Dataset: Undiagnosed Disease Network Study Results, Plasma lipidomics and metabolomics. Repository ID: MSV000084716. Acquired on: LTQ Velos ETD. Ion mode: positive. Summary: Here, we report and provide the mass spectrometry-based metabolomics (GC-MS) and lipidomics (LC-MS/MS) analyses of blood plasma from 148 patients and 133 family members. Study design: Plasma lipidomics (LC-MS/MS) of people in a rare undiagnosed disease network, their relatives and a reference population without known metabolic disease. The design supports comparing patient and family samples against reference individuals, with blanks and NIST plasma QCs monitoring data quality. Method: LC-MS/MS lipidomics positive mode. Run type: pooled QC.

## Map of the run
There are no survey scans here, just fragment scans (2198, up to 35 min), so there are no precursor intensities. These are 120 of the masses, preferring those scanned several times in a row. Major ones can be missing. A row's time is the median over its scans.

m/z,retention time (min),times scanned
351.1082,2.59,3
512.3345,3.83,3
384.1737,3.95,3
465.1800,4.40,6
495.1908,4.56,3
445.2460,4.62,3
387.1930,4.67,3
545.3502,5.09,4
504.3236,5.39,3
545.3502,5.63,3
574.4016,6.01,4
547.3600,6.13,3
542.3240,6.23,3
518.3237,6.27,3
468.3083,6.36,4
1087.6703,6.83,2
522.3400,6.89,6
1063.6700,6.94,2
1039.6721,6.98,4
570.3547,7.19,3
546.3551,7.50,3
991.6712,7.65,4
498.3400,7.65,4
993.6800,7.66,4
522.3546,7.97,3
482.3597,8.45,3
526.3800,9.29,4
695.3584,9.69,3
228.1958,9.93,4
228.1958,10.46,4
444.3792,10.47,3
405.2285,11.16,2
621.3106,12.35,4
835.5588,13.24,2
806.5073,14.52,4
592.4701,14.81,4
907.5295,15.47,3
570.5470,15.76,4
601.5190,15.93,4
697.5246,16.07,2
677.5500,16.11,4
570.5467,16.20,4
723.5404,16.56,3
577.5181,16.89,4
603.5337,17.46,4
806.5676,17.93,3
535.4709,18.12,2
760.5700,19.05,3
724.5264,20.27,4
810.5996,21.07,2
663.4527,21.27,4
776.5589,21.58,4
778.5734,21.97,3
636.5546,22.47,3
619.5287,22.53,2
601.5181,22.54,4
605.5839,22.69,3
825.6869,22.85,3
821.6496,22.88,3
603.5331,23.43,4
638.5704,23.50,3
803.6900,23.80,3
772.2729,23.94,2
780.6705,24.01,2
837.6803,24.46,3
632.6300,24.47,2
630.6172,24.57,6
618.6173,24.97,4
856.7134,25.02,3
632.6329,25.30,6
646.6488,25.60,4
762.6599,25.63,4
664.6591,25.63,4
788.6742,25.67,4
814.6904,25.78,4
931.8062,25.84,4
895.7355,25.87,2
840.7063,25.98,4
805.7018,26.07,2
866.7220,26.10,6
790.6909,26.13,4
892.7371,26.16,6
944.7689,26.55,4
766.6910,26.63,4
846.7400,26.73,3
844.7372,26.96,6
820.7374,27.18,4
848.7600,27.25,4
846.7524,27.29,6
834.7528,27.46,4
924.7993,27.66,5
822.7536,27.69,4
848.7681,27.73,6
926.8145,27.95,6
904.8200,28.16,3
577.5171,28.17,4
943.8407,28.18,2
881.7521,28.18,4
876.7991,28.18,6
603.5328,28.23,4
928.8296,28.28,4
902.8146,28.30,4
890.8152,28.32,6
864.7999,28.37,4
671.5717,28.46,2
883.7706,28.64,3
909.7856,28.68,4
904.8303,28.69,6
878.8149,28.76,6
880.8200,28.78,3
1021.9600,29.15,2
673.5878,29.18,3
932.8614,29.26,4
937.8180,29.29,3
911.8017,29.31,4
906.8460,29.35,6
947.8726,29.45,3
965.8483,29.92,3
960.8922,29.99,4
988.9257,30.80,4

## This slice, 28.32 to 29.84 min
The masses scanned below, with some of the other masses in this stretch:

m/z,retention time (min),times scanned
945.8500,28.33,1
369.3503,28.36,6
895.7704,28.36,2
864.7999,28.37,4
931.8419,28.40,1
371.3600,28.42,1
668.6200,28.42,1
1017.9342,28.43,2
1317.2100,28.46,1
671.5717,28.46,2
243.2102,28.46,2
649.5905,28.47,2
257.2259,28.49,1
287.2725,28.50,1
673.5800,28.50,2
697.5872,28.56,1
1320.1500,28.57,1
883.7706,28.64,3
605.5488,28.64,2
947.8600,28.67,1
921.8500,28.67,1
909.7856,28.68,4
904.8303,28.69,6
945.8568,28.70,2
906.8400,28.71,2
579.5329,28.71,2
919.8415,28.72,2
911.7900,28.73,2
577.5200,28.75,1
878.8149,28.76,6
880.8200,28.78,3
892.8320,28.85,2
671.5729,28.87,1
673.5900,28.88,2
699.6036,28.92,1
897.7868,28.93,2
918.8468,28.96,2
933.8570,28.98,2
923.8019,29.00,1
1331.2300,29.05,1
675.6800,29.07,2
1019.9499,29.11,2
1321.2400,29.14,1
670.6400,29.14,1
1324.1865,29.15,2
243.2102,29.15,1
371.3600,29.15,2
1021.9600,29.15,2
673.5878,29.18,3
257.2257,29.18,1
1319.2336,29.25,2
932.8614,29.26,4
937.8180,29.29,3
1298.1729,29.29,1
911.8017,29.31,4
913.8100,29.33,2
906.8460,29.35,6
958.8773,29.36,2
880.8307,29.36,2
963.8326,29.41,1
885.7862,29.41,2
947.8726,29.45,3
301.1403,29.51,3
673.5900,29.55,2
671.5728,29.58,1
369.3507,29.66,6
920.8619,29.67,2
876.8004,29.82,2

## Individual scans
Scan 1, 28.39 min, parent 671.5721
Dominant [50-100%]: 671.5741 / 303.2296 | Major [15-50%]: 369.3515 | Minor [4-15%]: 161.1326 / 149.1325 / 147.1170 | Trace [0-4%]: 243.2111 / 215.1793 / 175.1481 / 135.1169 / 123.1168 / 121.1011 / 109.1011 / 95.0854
Tentatively the lipid CE 18:2 (C45H76O2, [M+Na]+). Estimated probability 0.58.
Peak formulas, by exact mass: 147.1170 = C11H15+; 149.1325 = C11H17+; 161.1326 = C12H17+; 303.2296 = C18H32NaO2+; 369.3515 = C27H45+; 671.5741 = C45H76NaO2+ precursor

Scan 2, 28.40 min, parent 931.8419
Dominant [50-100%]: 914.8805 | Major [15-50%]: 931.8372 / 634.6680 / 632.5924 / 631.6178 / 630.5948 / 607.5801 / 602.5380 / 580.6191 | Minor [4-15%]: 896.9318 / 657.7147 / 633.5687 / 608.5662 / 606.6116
Best ion formula, uncertain: C58H111N2O6+. This ion alone may not settle the call.

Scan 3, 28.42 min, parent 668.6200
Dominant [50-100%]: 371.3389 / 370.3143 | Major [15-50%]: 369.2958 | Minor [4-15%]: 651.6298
Best ion formula, uncertain: C41H82NO5+. This scan alone may not settle the call. Some main peaks are unassigned, so the spectrum may be mixed.

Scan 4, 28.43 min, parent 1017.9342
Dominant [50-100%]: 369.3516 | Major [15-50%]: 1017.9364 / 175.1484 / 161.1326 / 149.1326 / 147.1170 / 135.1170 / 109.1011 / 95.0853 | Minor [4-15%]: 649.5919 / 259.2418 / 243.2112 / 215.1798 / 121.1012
By mass alone: 161.1326 C12H17+, 149.1326 C11H17+, 147.1170 C11H15+, 135.1170 C10H15+, 121.1012 C9H13+, 109.1011 C8H13+, 95.0853 C7H11+. No confident formula. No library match.

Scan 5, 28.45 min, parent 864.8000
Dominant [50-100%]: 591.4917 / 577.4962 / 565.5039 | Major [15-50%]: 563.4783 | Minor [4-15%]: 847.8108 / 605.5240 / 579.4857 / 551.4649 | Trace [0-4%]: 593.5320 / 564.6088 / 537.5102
Ion formula C54H106NO6+; adduct and structure open. This scan alone may not settle the call. Some main peaks are unassigned, so the spectrum may be mixed.

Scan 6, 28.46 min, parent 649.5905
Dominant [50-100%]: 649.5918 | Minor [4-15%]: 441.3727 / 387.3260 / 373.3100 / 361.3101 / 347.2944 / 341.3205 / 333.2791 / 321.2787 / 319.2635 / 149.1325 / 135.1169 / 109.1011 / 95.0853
Comes out with scan 1, and the two masses fit one molecule, C45H76O2, as [M+Na]+ there and [M+H]+ here. Tentatively the lipid CE 18:2 (C45H76O2, [M+H]+). Estimated probability 0.51.
Peak formulas, by exact mass: 95.0853 = C7H11+; 109.1011 = C8H13+; 135.1169 = C10H15+; 149.1325 = C11H17+; 319.2635 = C21H35O2+; 321.2787 = C21H37O2+; 333.2791 = C22H37O2+; 341.3205 = C25H41+; 347.2944 = C23H39O2+; 361.3101 = C24H41O2+; 373.3100 = C25H41O2+; 387.3260 = C26H43O2+; 441.3727 = C30H49O2+; 649.5918 = C45H77O2+ precursor

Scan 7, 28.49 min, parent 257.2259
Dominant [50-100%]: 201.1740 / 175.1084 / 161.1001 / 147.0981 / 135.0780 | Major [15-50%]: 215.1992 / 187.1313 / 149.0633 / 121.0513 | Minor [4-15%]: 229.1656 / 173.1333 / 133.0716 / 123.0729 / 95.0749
Ion formula C19H29+; adduct and structure open. This scan alone may not settle the call. Some main peaks are unassigned, so the spectrum may be mixed.

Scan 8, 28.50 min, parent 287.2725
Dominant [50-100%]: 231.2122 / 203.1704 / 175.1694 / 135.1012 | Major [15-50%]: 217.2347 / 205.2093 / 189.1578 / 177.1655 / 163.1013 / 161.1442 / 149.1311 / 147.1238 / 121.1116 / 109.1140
Ion formula C21H35+; adduct and structure open. This scan alone may not settle the call. Some main peaks are unassigned, so the spectrum may be mixed.

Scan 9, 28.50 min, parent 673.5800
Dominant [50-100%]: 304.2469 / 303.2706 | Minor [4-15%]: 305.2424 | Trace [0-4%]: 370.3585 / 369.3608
Best ion formula, uncertain: C45H76NaO2+. What was isolated is the M+2 isotope of that ion.

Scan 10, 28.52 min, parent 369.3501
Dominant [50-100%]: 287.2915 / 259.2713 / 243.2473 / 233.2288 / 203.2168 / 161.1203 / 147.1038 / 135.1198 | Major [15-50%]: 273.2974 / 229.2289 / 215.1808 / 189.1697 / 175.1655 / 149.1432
Best ion formula, uncertain: C27H45+. This scan alone may not settle the call. Some main peaks are unassigned, so the spectrum may be mixed.

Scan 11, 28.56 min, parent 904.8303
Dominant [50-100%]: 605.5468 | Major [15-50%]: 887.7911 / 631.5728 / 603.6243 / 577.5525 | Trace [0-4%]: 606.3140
Ion formula C57H110NO6+; adduct and structure open.

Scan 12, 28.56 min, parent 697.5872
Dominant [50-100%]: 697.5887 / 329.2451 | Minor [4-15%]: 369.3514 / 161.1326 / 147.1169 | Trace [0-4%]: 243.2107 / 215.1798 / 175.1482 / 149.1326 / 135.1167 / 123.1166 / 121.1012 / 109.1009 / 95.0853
C47H78NaO2+; most likely C47H78O2 as [M+Na]+. No structure assigned. Estimated probability 0.95. Class: Steroids and steroid derivatives.
Peak formulas, by exact mass: 147.1169 = C11H15+; 161.1326 = C12H17+; 329.2451 = C20H34NaO2+; 369.3514 = C27H45+; 697.5887 = C47H78NaO2+ precursor

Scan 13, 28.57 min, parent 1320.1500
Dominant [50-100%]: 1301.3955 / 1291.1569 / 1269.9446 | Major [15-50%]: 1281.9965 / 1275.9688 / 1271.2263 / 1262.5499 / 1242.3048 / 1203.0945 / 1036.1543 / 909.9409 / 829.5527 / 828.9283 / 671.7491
Ion formula C90H152NaO4+; adduct and structure open. This ion alone may not settle the call.

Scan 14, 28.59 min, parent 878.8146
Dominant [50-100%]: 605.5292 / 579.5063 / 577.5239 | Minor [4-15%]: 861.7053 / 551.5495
Best ion formula, uncertain: C55H108NO6+. Some main peaks are unassigned, so the spectrum may be mixed.

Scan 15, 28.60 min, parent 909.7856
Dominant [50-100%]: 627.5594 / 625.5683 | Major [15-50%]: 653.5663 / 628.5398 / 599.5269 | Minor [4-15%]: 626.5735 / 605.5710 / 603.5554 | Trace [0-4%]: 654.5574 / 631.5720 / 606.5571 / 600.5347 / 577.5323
Ion formula C57H106NaO6+; adduct and structure open. This ion alone may not settle the call.

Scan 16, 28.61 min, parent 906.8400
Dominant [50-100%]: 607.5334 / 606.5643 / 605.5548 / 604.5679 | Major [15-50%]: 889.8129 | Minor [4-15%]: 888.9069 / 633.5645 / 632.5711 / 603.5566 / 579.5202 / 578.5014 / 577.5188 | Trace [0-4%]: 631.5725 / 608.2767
Ion formula C57H110NO6+; adduct and structure open. What was isolated is the M+2 isotope of that ion.

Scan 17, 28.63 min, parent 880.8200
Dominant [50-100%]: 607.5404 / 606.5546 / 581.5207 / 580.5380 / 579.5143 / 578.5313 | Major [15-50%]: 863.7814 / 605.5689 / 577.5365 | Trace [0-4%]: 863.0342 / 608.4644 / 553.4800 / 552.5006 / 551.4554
Best ion formula, uncertain: C55H108NO6+. What was isolated is the M+2 isotope of that ion.

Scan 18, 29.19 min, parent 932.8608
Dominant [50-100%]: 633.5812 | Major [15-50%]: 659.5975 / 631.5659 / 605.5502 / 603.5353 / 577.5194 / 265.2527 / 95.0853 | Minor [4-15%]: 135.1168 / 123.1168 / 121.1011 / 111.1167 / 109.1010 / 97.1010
[M+NH4]+ of TG 56:2, C59H110O6 (rule-based lipid annotation). Sum composition; the individual chains are not resolved.
Peak formulas, by exact mass: 95.0853 = C7H11+; 97.1010 = C7H13+; 109.1010 = C8H13+; 111.1167 = C8H15+; 121.1011 = C9H13+; 123.1168 = C9H15+; 135.1168 = C10H15+; 265.2527 = C18H33O+; 577.5194 = C37H69O4+; 603.5353 = C39H71O4+; 605.5502 = C39H73O4+; 631.5659 = C41H75O4+; 633.5812 = C41H77O4+; 659.5975 = C43H79O4+

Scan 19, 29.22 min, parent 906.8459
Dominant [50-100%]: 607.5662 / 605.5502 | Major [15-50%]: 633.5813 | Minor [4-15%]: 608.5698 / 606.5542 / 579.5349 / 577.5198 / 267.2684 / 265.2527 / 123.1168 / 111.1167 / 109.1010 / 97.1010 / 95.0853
[M+NH4]+ of TG 54:1, C57H108O6 (rule-based lipid annotation).
Peak formulas, by exact mass: 95.0853 = C7H11+; 97.1010 = C7H13+; 109.1010 = C8H13+; 111.1167 = C8H15+; 123.1168 = C9H15+; 265.2527 = C18H33O+; 267.2684 = C18H35O+; 577.5198 = C37H69O4+; 579.5349 = C37H71O4+; 605.5502 = C39H73O4+; 607.5662 = C39H75O4+; 633.5813 = C41H77O4+

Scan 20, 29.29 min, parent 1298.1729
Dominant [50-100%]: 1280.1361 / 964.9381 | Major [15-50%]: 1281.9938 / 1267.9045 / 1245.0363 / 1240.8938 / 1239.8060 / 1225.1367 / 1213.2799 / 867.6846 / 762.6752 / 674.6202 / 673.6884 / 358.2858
Best ion formula, uncertain: C90H153O4+. This ion alone may not settle the call. Some main peaks are unassigned, so the spectrum may be mixed.

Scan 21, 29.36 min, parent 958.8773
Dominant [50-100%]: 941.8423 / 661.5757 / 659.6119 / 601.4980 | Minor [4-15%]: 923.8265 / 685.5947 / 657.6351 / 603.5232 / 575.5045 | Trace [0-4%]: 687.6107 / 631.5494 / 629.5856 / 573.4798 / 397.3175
Best ion formula, uncertain: C61H116NO6+.

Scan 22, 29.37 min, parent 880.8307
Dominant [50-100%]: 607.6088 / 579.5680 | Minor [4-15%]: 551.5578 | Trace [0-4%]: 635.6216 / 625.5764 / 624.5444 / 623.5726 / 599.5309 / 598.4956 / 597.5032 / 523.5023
Ion formula C55H110NO6+; adduct and structure open. This scan alone may not settle the call.

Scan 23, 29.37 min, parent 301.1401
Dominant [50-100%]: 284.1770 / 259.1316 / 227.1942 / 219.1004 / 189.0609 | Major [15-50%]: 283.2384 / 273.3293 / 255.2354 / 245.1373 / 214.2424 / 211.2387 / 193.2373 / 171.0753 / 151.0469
Best ion formula, uncertain: C16H22NaO4+. This scan alone may not settle the call.

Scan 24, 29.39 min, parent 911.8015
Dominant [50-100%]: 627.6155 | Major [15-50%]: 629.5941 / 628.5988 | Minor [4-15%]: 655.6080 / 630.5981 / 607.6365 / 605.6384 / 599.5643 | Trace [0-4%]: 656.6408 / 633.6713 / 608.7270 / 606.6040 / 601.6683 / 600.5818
Comes out with scan 19, and together they fit one molecule, C57H108O6, as [M+NH4]+ there and [M+Na]+ here. So this ion is probably C57H108NaO6+.

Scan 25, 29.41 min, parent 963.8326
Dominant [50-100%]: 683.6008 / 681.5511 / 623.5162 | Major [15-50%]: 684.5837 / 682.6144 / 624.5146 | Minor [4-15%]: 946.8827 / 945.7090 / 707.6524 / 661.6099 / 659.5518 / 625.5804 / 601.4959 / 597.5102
Ion formula C61H112NaO6+; adduct and structure open. This scan alone may not settle the call.

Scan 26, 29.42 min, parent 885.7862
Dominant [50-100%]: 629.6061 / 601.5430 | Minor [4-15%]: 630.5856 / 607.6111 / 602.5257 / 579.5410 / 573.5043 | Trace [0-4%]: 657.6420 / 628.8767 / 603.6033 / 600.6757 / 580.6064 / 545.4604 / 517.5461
C55H106NaO6+; most likely C55H106O6 as [M+Na]+. No structure assigned. Estimated probability 0.92. Class: Glycerolipids. This scan alone may not settle the call.
Peak formulas, by exact mass: 601.5430 = C36H73O6+; 629.6061 = C39H81O5+

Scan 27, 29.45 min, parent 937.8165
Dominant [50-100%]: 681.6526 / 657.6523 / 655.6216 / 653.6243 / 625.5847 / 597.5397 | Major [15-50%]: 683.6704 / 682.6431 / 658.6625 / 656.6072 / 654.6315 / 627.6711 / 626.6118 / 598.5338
This mass peaks at the same time as that of scan 18, and the two masses fit one molecule, C59H110O6, as [M+NH4]+ there and [M+Na]+ here. So this ion is probably C59H110NaO6+.
Peak formulas, by exact mass: 598.5338 = C40H70O3+•; 653.6243 = C45H81O2+; 655.6216 = C41H83O5+

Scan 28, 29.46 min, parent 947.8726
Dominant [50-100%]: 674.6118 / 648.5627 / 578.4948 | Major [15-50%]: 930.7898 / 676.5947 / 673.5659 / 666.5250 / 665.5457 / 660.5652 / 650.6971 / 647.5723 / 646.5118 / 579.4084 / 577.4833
Best ion formula, uncertain: C59H115N2O6+. This scan alone may not settle the call.

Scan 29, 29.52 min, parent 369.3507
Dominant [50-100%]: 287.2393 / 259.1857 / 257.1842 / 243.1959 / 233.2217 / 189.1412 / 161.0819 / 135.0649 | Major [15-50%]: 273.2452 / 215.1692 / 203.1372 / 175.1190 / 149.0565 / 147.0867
Best ion formula, uncertain: C27H45+. This scan alone may not settle the call. Some main peaks are unassigned, so the spectrum may be mixed.

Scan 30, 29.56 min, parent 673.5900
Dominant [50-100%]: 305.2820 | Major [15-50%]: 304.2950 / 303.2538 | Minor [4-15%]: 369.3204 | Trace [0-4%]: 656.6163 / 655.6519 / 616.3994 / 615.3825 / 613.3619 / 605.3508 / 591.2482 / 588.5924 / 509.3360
C45H78NaO2+; most likely C45H78O2 as [M+Na]+. No structure assigned. Estimated probability 0.90. Class: Steroids and steroid derivatives. This scan alone may not settle the call.
Peak formulas, by exact mass: 305.2820 = C19H38NaO+

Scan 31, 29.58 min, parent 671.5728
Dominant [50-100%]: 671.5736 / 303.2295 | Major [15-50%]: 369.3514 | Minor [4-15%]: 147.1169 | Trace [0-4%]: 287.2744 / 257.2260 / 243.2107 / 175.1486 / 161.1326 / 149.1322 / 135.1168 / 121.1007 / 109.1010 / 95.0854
Tentatively the lipid CE 18:2 (C45H76O2, [M+Na]+). Estimated probability 0.58.
Peak formulas, by exact mass: 147.1169 = C11H15+; 161.1326 = C12H17+; 303.2295 = C18H32NaO2+; 369.3514 = C27H45+; 671.5736 = C45H76NaO2+ precursor

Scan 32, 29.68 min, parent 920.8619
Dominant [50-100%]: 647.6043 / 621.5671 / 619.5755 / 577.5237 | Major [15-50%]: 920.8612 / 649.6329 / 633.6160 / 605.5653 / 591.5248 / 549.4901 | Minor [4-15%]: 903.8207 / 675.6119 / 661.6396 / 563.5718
Ion formula C58H114NO6+; adduct and structure open.

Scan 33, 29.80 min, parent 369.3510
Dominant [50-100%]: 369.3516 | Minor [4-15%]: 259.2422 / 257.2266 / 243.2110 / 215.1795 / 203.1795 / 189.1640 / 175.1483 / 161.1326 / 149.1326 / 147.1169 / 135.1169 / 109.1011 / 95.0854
Ion formula C27H45+; adduct and structure open. Estimated probability 1.00. Class: Steroids and steroid derivatives.
Peak formulas, by exact mass: 95.0854 = C7H11+; 109.1011 = C8H13+; 135.1169 = C10H15+; 147.1169 = C11H15+; 149.1326 = C11H17+; 161.1326 = C12H17+; 175.1483 = C13H19+; 189.1640 = C14H21+; 203.1795 = C15H23+; 215.1795 = C16H23+; 243.2110 = C18H27+; 257.2266 = C19H29+; 259.2422 = C19H31+; 369.3516 = C27H45+ precursor

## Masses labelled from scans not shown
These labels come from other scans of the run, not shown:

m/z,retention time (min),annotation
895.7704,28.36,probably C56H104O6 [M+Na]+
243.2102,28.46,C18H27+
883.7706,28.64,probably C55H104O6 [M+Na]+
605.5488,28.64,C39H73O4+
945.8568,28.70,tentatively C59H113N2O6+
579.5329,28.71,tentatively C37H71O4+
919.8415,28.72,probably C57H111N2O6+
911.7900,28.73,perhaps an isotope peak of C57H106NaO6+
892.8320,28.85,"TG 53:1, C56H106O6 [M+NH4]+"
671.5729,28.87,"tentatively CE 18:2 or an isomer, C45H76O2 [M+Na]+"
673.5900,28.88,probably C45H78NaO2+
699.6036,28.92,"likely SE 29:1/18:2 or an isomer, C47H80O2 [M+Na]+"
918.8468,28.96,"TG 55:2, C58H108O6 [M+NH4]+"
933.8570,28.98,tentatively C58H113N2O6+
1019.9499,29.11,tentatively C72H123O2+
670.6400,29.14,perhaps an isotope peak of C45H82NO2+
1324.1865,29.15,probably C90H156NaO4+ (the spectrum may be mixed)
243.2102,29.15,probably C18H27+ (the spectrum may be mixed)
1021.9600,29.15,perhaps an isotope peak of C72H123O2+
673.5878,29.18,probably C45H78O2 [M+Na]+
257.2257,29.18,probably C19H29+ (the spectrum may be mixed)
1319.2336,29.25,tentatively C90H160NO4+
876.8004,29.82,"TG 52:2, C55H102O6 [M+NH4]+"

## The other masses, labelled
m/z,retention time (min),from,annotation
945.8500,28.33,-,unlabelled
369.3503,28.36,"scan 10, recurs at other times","tentatively C27H45+ (the spectrum may be mixed) (perhaps background, or a peak's tail)"
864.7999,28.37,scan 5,probably C54H106NO6+ (the spectrum may be mixed)
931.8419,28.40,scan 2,tentatively C58H111N2O6+
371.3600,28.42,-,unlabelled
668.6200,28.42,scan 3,tentatively C41H82NO5+ (the spectrum may be mixed)
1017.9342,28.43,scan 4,unlabelled
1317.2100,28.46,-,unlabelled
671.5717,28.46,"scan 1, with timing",probably [M+Na]+ of the molecule that gives 649.5905 (tentatively CE 18:2)
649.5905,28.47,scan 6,"tentatively CE 18:2, C45H76O2 [M+H]+"
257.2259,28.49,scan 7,probably C19H29+ (the spectrum may be mixed)
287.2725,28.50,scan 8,probably C21H35+ (the spectrum may be mixed)
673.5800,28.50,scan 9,perhaps an isotope peak of C45H76NaO2+
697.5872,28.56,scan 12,probably C47H78O2 [M+Na]+
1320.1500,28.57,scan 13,probably C90H152NaO4+
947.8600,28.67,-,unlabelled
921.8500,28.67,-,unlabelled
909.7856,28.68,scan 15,probably C57H106NaO6+
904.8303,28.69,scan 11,probably C57H110NO6+
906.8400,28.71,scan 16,perhaps an isotope peak of C57H110NO6+
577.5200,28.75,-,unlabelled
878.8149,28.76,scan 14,tentatively C55H108NO6+ (the spectrum may be mixed)
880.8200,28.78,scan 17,perhaps an isotope peak of C55H108NO6+
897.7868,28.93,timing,probably [M+Na]+ of the molecule that gives 892.8320 (TG 53:1)
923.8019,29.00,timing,probably [M+Na]+ of the molecule that gives 918.8468 (TG 55:2)
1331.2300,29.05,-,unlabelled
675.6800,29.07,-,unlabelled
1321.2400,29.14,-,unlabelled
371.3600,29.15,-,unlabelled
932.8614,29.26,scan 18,"TG 56:2, C59H110O6 [M+NH4]+"
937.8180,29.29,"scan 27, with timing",probably [M+Na]+ of the molecule that gives 932.8614 (TG 56:2)
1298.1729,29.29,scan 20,tentatively C90H153O4+ (the spectrum may be mixed)
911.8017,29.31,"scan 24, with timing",probably [M+Na]+ of the molecule that gives 906.8460 (TG 54:1)
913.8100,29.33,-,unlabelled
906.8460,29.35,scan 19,"TG 54:1, C57H108O6 [M+NH4]+"
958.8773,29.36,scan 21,tentatively C61H116NO6+
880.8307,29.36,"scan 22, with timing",probably [M+NH4]+ of the molecule that gives 885.7862 (C55H106O6)
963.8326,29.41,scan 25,probably C61H112NaO6+
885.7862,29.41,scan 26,probably C55H106O6 [M+Na]+
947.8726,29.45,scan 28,tentatively C59H115N2O6+
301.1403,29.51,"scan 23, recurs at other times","tentatively C16H22NaO4+ (perhaps background, or a peak's tail)"
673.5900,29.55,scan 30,probably C45H78O2 [M+Na]+
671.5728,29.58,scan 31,"tentatively CE 18:2, C45H76O2 [M+Na]+"
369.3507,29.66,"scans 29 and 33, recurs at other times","tentatively C27H45+ (the spectrum may be mixed) (perhaps background, or a peak's tail)"
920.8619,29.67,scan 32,probably C58H114NO6+

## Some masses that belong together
- At 28.47 min, 2 masses probably come from one molecule, tentatively CE 18:2 (C45H76O2): 649.5905 [M+H]+ and 671.5717 [M+Na]+.
- At 28.85 min, 2 masses probably come from one molecule, TG 53:1 (C56H106O6): 892.8320 [M+NH4]+ and 897.7868 [M+Na]+.
- At 28.96 min, 2 masses probably come from one molecule, TG 55:2 (C58H108O6): 918.8468 [M+NH4]+ and 923.8019 [M+Na]+.
- At 29.26 min, 2 masses probably come from one molecule, TG 56:2 (C59H110O6): 932.8614 [M+NH4]+ and 937.8180 [M+Na]+.
- At 29.35 min, 2 masses probably come from one molecule, TG 54:1 (C57H108O6): 906.8460 [M+NH4]+ and 911.8017 [M+Na]+.
- At 29.41 min, 2 masses probably come from one molecule, C55H106O6: 885.7862 [M+Na]+ and 880.8307 [M+NH4]+.